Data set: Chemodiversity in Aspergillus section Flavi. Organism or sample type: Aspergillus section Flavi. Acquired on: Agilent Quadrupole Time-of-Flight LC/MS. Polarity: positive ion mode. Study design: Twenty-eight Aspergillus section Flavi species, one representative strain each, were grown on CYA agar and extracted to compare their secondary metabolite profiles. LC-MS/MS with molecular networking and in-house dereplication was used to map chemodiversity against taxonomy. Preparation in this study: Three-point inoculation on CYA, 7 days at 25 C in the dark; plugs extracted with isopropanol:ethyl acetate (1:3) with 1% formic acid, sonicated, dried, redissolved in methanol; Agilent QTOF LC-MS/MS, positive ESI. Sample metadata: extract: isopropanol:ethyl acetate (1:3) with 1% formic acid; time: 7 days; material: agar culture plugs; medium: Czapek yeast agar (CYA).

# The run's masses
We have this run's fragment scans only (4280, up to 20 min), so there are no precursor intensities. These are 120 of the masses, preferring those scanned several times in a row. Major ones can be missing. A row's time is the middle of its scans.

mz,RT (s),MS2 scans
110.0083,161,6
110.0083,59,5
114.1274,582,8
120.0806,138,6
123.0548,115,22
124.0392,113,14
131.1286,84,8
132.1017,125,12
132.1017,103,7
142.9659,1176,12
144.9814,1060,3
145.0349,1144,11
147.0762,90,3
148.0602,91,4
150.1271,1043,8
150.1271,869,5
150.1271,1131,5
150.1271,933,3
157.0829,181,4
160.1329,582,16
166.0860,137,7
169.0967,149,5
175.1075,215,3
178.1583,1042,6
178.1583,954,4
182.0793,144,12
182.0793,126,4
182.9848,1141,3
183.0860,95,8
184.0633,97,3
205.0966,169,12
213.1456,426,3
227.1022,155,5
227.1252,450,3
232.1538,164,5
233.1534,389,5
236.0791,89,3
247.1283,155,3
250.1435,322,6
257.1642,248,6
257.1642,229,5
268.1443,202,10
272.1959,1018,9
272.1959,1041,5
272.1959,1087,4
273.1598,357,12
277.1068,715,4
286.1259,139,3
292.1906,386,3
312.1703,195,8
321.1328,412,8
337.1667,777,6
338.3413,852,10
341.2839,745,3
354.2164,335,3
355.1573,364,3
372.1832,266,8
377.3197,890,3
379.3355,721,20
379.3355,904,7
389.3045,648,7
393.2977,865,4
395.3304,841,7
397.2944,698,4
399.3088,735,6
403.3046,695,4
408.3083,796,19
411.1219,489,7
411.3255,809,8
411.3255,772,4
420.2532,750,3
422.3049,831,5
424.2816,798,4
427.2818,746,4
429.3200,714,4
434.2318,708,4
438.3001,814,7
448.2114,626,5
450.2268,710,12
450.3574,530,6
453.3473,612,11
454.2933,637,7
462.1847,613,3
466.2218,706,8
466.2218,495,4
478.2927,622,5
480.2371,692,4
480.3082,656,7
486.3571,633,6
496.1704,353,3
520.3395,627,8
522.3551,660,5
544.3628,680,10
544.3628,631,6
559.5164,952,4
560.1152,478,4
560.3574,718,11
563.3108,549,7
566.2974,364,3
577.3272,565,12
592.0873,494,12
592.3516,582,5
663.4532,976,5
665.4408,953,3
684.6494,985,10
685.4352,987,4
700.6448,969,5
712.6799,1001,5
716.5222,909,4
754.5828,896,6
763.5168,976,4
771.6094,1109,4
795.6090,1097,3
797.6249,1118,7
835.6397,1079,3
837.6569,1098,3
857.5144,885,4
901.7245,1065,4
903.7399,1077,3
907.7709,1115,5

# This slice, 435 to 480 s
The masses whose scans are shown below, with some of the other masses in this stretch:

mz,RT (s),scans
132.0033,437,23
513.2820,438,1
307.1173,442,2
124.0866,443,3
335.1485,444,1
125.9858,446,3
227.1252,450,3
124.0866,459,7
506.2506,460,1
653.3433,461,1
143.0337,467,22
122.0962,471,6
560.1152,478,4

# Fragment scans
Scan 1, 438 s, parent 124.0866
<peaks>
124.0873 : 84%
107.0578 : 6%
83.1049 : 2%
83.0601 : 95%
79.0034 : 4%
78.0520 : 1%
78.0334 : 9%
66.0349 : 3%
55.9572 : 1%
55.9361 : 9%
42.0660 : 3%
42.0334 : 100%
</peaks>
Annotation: Ion formula C6H10N3+; adduct and structure open. Estimated probability 1.00.
Peak formulas, by exact mass:
m/z 42.0334 C2H4N+ (loss of C4H6N2)
m/z 78.0334 C5H4N+ (loss of CH6N2)
m/z 83.0601 C4H7N2+ (loss of C2H3N)
m/z 124.0873 C6H10N3+ precursor

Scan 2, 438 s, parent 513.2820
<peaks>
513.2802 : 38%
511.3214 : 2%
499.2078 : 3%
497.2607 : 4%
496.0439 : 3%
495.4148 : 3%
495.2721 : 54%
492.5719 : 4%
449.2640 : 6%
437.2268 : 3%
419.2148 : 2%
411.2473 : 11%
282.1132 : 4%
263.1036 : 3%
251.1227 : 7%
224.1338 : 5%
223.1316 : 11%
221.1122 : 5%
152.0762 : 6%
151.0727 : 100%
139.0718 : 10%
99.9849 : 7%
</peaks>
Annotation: Tentative composition C28H42NaO7+. Estimated probability 0.55.
Peak formulas, by exact mass:
m/z 139.0718 C6H12NaO2+
m/z 151.0727 C7H12NaO2+
m/z 223.1316 C13H19O3+
m/z 449.2640 C27H38NaO4+ (loss of CH2O2 + H2O)
m/z 495.2721 C28H40NaO6+ (loss of H2O)
m/z 513.2802 C28H42NaO7+ precursor

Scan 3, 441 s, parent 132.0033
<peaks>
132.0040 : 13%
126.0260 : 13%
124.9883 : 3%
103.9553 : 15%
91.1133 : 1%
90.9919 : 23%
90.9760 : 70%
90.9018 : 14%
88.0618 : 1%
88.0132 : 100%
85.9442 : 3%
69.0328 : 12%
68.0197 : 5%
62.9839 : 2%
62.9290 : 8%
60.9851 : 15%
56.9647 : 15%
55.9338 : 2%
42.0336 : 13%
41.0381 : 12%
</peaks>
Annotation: Likely inorganic or metal-containing ion. A better scan would help confirm this. Estimated probability 0.78.

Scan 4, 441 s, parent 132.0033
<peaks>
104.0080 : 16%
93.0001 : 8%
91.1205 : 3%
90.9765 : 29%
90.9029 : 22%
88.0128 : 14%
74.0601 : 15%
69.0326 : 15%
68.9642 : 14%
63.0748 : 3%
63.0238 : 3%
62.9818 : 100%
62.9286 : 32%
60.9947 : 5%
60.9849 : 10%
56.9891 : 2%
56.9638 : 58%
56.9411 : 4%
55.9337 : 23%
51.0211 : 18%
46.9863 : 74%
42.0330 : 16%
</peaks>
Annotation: Likely inorganic or metal-containing ion. Estimated probability 0.80.

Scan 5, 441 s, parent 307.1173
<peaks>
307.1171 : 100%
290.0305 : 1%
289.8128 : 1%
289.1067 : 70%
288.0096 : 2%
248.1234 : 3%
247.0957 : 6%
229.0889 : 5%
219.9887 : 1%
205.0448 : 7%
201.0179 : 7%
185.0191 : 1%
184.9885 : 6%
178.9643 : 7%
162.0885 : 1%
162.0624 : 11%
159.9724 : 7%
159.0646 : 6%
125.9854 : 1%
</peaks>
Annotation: Tentative composition C16H19O6+. Estimated probability 0.74.
Peak formulas, by exact mass:
m/z 159.0646 C7H11O4+
m/z 247.0957 C14H15O4+ (loss of C2H4O2)
m/z 289.1067 C16H17O5+ (loss of H2O)
m/z 307.1171 C16H19O6+ precursor

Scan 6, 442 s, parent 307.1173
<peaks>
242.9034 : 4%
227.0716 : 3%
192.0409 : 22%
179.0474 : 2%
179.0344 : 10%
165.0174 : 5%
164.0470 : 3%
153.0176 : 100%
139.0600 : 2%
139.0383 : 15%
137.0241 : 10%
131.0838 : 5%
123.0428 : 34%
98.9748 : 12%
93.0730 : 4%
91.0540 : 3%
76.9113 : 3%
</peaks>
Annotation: Tentative composition C16H19O6+. Estimated probability 0.75.
Peak formulas, by exact mass:
m/z 139.0383 C7H7O3+
m/z 153.0176 C7H5O4+
m/z 165.0174 C8H5O4+
m/z 179.0344 C9H7O4+
m/z 192.0409 C10H8O4+•
Possible structures for C16H18O6 [M+H]+ (probability):
Orirubenone C, CC1=CCCC(C)(CC(=O)c2cc(O)c(O)cc2O)OC1=O (0.13)
Orirubenone B, CC(=CC(=O)c1cc(O)c(O)cc1O)CCC=C(C)C(=O)O (0.03)
not listed (0.84)

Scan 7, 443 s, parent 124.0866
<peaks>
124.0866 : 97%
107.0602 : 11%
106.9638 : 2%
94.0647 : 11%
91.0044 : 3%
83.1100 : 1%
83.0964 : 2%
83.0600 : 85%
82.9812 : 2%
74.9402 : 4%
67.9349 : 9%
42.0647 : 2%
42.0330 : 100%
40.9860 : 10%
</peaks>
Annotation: Ion formula C6H10N3+; adduct and structure open. Estimated probability 1.00.
Peak formulas, by exact mass:
m/z 42.0330 C2H4N+ (loss of C4H6N2)
m/z 83.0600 C4H7N2+ (loss of C2H3N)
m/z 107.0602 C6H7N2+ (loss of NH3)
m/z 124.0866 C6H10N3+ precursor

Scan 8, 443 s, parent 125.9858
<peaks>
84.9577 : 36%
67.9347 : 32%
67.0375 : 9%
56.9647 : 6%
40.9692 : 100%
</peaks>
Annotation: Likely inorganic or metal-containing ion. Estimated probability 0.80.

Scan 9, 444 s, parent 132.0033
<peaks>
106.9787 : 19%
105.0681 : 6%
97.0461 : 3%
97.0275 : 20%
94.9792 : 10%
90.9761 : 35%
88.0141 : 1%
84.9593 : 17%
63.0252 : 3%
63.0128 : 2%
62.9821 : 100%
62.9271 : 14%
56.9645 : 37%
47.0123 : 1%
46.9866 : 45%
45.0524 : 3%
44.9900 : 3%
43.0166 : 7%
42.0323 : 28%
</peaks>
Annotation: Likely inorganic or metal-containing ion. Estimated probability 0.80.

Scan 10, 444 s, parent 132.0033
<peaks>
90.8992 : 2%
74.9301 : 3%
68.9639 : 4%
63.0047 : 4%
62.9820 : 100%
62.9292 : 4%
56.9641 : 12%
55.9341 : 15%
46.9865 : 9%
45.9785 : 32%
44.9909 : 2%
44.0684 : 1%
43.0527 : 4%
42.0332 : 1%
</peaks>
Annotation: Likely inorganic or metal-containing ion. Estimated probability 0.80.

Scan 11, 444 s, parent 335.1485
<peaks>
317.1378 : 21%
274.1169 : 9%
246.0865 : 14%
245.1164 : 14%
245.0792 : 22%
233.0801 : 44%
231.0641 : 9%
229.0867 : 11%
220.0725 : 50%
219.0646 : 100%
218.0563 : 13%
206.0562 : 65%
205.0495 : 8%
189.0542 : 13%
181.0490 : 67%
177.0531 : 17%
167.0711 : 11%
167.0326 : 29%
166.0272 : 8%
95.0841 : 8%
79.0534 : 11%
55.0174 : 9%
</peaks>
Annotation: Likely formula C18H22O6 ([M+H]+, ion C18H23O6+). Estimated probability 0.98.
Peak formulas, by exact mass:
m/z 55.0174 C3H3O+
m/z 79.0534 C6H7+
m/z 167.0326 C8H7O4+
m/z 181.0490 C9H9O4+
m/z 189.0542 C11H9O3+
m/z 205.0495 C11H9O4+
m/z 206.0562 C11H10O4+•
m/z 218.0563 C12H10O4+•
m/z 219.0646 C12H11O4+
m/z 220.0725 C12H12O4+•
m/z 231.0641 C13H11O4+
m/z 233.0801 C13H13O4+
m/z 245.1164 C15H17O3+ (loss of C3H6O3)
m/z 317.1378 C18H21O5+ (loss of H2O)
Possible structures for C18H22O6 [M+H]+ (probability):
7-(5,7-dimethoxy-4-oxochromen-2-yl)heptanoic acid, COc1cc(OC)c2c(=O)cc(CCCCCCC(=O)O)oc2c1 (0.44)
not listed (0.56)

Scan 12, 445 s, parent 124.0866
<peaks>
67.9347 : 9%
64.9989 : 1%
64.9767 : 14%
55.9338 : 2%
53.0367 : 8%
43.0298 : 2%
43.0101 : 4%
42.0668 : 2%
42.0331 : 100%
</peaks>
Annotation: Likely formula C6H9N3 ([M+H]+, ion C6H10N3+). Estimated probability 0.95.
Peak formulas, by exact mass:
m/z 42.0331 C2H4N+ (loss of C4H6N2)
Possible structures for C6H9N3 [M+H]+ (probability):
2,4,6-trimethyl-1,3,5-triazine, Cc1nc(C)nc(C)n1 (0.17)
2-amino-4,6-dimethylpyrimidine, Cc1cc(C)nc(N)n1 (0.05)
Cyanomethine, Cc1cc(N)nc(C)n1 (0.04)
not listed (0.74)

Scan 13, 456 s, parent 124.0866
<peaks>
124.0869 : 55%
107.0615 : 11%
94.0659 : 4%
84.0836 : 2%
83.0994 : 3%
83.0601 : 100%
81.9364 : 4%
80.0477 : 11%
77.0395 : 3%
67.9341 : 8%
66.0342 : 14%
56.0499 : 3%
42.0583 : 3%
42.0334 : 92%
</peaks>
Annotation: Ion formula C6H10N3+; adduct and structure open. Estimated probability 1.00.
Peak formulas, by exact mass:
m/z 42.0334 C2H4N+ (loss of C4H6N2)
m/z 66.0342 C4H4N+ (loss of C2H6N2)
m/z 83.0601 C4H7N2+ (loss of C2H3N)
m/z 124.0869 C6H10N3+ precursor

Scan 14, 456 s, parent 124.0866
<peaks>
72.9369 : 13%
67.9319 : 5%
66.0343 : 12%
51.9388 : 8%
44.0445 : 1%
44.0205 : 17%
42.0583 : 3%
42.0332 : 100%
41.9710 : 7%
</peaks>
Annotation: Likely formula C6H9N3 ([M+H]+, ion C6H10N3+). Estimated probability 0.92.
Peak formulas, by exact mass:
m/z 42.0332 C2H4N+ (loss of C4H6N2)
m/z 66.0343 C4H4N+ (loss of C2H6N2)
Possible structures for C6H9N3 [M+H]+ (probability):
2-amino-4,6-dimethylpyrimidine, Cc1cc(C)nc(N)n1 (0.41)
2,5-dimethylpyrimidin-4-amine, Cc1ncc(C)c(N)n1 (0.11)
not listed (0.48)

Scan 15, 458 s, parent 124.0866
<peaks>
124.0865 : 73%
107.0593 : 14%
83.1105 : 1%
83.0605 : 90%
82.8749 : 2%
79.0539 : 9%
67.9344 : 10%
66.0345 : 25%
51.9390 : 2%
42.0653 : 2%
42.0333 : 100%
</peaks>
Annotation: Ion formula C6H10N3+; adduct and structure open. Estimated probability 1.00.
Peak formulas, by exact mass:
m/z 42.0333 C2H4N+ (loss of C4H6N2)
m/z 66.0345 C4H4N+ (loss of C2H6N2)
m/z 83.0605 C4H7N2+ (loss of C2H3N)
m/z 107.0593 C6H7N2+ (loss of NH3)
m/z 124.0865 C6H10N3+ precursor

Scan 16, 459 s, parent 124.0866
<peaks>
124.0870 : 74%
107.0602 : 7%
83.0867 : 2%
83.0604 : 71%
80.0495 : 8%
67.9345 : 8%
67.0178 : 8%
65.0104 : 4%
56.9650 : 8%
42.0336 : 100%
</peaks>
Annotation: Ion formula C6H10N3+; adduct and structure open. Estimated probability 1.00.
Peak formulas, by exact mass:
m/z 42.0336 C2H4N+ (loss of C4H6N2)
m/z 80.0495 C5H6N+ (loss of CH4N2)
m/z 83.0604 C4H7N2+ (loss of C2H3N)
m/z 107.0602 C6H7N2+ (loss of NH3)
m/z 124.0870 C6H10N3+ precursor

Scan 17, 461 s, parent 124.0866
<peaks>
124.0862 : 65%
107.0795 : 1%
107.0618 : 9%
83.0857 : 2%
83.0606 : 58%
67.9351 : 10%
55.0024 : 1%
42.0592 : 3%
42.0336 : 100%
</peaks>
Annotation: Ion formula C6H10N3+; adduct and structure open. Estimated probability 1.00.
Peak formulas, by exact mass:
m/z 42.0336 C2H4N+ (loss of C4H6N2)
m/z 83.0606 C4H7N2+ (loss of C2H3N)
m/z 124.0862 C6H10N3+ precursor

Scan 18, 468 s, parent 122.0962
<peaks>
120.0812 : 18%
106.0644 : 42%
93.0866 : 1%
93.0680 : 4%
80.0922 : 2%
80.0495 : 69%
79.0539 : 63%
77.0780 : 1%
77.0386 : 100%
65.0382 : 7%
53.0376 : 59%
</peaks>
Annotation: Ion formula C8H12N+; adduct and structure open. Estimated probability 1.00. Likely class: Pyridines and derivatives.
Peak formulas, by exact mass:
m/z 53.0376 C4H5+ (loss of C4H7N)
m/z 65.0382 C5H5+ (loss of C3H7N)
m/z 77.0386 C6H5+ (loss of C2H7N)
m/z 79.0539 C6H7+ (loss of C2H5N)
m/z 80.0495 C5H6N+ (loss of C3H6)
m/z 106.0644 C7H8N+ (loss of CH4)

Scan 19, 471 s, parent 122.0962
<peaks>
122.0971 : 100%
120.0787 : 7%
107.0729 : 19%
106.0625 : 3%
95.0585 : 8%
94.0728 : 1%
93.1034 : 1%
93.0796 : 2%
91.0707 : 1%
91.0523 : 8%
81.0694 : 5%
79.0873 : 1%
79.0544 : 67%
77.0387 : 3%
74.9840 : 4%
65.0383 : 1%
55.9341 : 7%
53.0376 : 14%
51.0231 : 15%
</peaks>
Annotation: Likely formula C8H11N ([M+H]+, ion C8H12N+). Estimated probability 0.93. Likely class: Pyridines and derivatives. A better scan would help confirm this.
Peak formulas, by exact mass:
m/z 51.0231 C4H3+ (loss of C4H9N)
m/z 53.0376 C4H5+ (loss of C4H7N)
m/z 79.0544 C6H7+ (loss of C2H5N)
m/z 81.0694 C6H9+ (loss of C2H3N)
m/z 107.0729 C7H9N+•
m/z 122.0971 C8H12N+ precursor
Possible structures for C8H11N [M+H]+ (probability):
2,4,6-Trimethylpyridine, Cc1cc(C)nc(C)c1 (0.26)
2,3,6-trimethylpyridine, Cc1ccc(C)c(C)n1 (0.06)
2,3,5-Trimethylpyridine, Cc1cnc(C)c(C)c1 (0.04)
not listed (0.64)

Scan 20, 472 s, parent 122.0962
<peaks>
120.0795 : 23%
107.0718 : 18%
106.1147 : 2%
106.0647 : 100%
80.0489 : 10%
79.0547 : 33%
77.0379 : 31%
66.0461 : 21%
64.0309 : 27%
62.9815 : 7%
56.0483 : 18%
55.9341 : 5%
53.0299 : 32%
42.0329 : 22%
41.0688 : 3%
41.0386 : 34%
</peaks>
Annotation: Likely formula C8H11N ([M+H]+, ion C8H12N+). Estimated probability 0.96.
Peak formulas, by exact mass:
m/z 41.0386 C3H5+ (loss of C5H7N)
m/z 42.0329 C2H4N+ (loss of C6H8)
m/z 64.0309 C5H4+•
m/z 77.0379 C6H5+ (loss of C2H7N)
m/z 79.0547 C6H7+ (loss of C2H5N)
m/z 80.0489 C5H6N+ (loss of C3H6)
m/z 106.0647 C7H8N+ (loss of CH4)
m/z 107.0718 C7H9N+•
Possible structures for C8H11N [M+H]+ (probability):
2,4,6-Trimethylpyridine, Cc1cc(C)nc(C)c1 (0.17)
N,N-Dimethylaniline, CN(C)c1ccccc1 (0.16)
N-methylbenzylamine, CNCc1ccccc1 (0.08)
2,6-Xylidine, Cc1cccc(C)c1N (0.05)
not listed (0.54)

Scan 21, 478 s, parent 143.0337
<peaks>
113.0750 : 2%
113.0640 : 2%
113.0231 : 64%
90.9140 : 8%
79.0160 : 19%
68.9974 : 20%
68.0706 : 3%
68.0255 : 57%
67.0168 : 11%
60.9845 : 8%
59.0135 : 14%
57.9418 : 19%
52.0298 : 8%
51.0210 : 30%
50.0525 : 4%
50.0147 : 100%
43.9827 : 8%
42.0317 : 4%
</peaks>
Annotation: Likely formula C6H6O4 ([M+H]+, ion C6H7O4+). Estimated probability 0.86.
Peak formulas, by exact mass:
m/z 50.0147 C4H2+•
m/z 59.0135 C2H3O2+ (loss of C4H4O2)
m/z 67.0168 C4H3O+ (loss of C2H4O3)
m/z 68.9974 C3HO2+ (loss of C3H6O2)
m/z 113.0231 C5H5O3+ (loss of CH2O)
Possible structures for C6H6O4 [M+H]+ (probability):
5-(hydroxymethoxy)furan-2-carbaldehyde, O=Cc1ccc(OCO)o1 (0.08)
O=c1cc(O)oc(CO)c1 (0.04)
5-hydroxymethyl-2-furancarboxylic acid, O=C(O)c1ccc(CO)o1 (0.04)
not listed (0.84)

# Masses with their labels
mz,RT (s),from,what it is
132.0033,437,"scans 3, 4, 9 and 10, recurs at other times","probably an inorganic or metal-containing ion (perhaps background, or a peak's tail)"
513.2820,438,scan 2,tentatively C28H42NaO7+
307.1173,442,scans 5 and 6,tentatively C16H19O6+
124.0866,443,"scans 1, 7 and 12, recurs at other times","probably C6H9N3 [M+H]+ (perhaps background, or a peak's tail)"
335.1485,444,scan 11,probably C18H22O6 [M+H]+
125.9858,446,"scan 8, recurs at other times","probably an inorganic or metal-containing ion (perhaps background, or a peak's tail)"
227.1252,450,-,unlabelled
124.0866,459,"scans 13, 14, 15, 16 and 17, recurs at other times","probably C6H9N3 [M+H]+ (perhaps background, or a peak's tail)"
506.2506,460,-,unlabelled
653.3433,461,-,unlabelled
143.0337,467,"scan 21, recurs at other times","probably C6H6O4 [M+H]+ (perhaps background, or a peak's tail)"
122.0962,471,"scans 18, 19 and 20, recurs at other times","probably C8H11N [M+H]+ (perhaps background, or a peak's tail)"
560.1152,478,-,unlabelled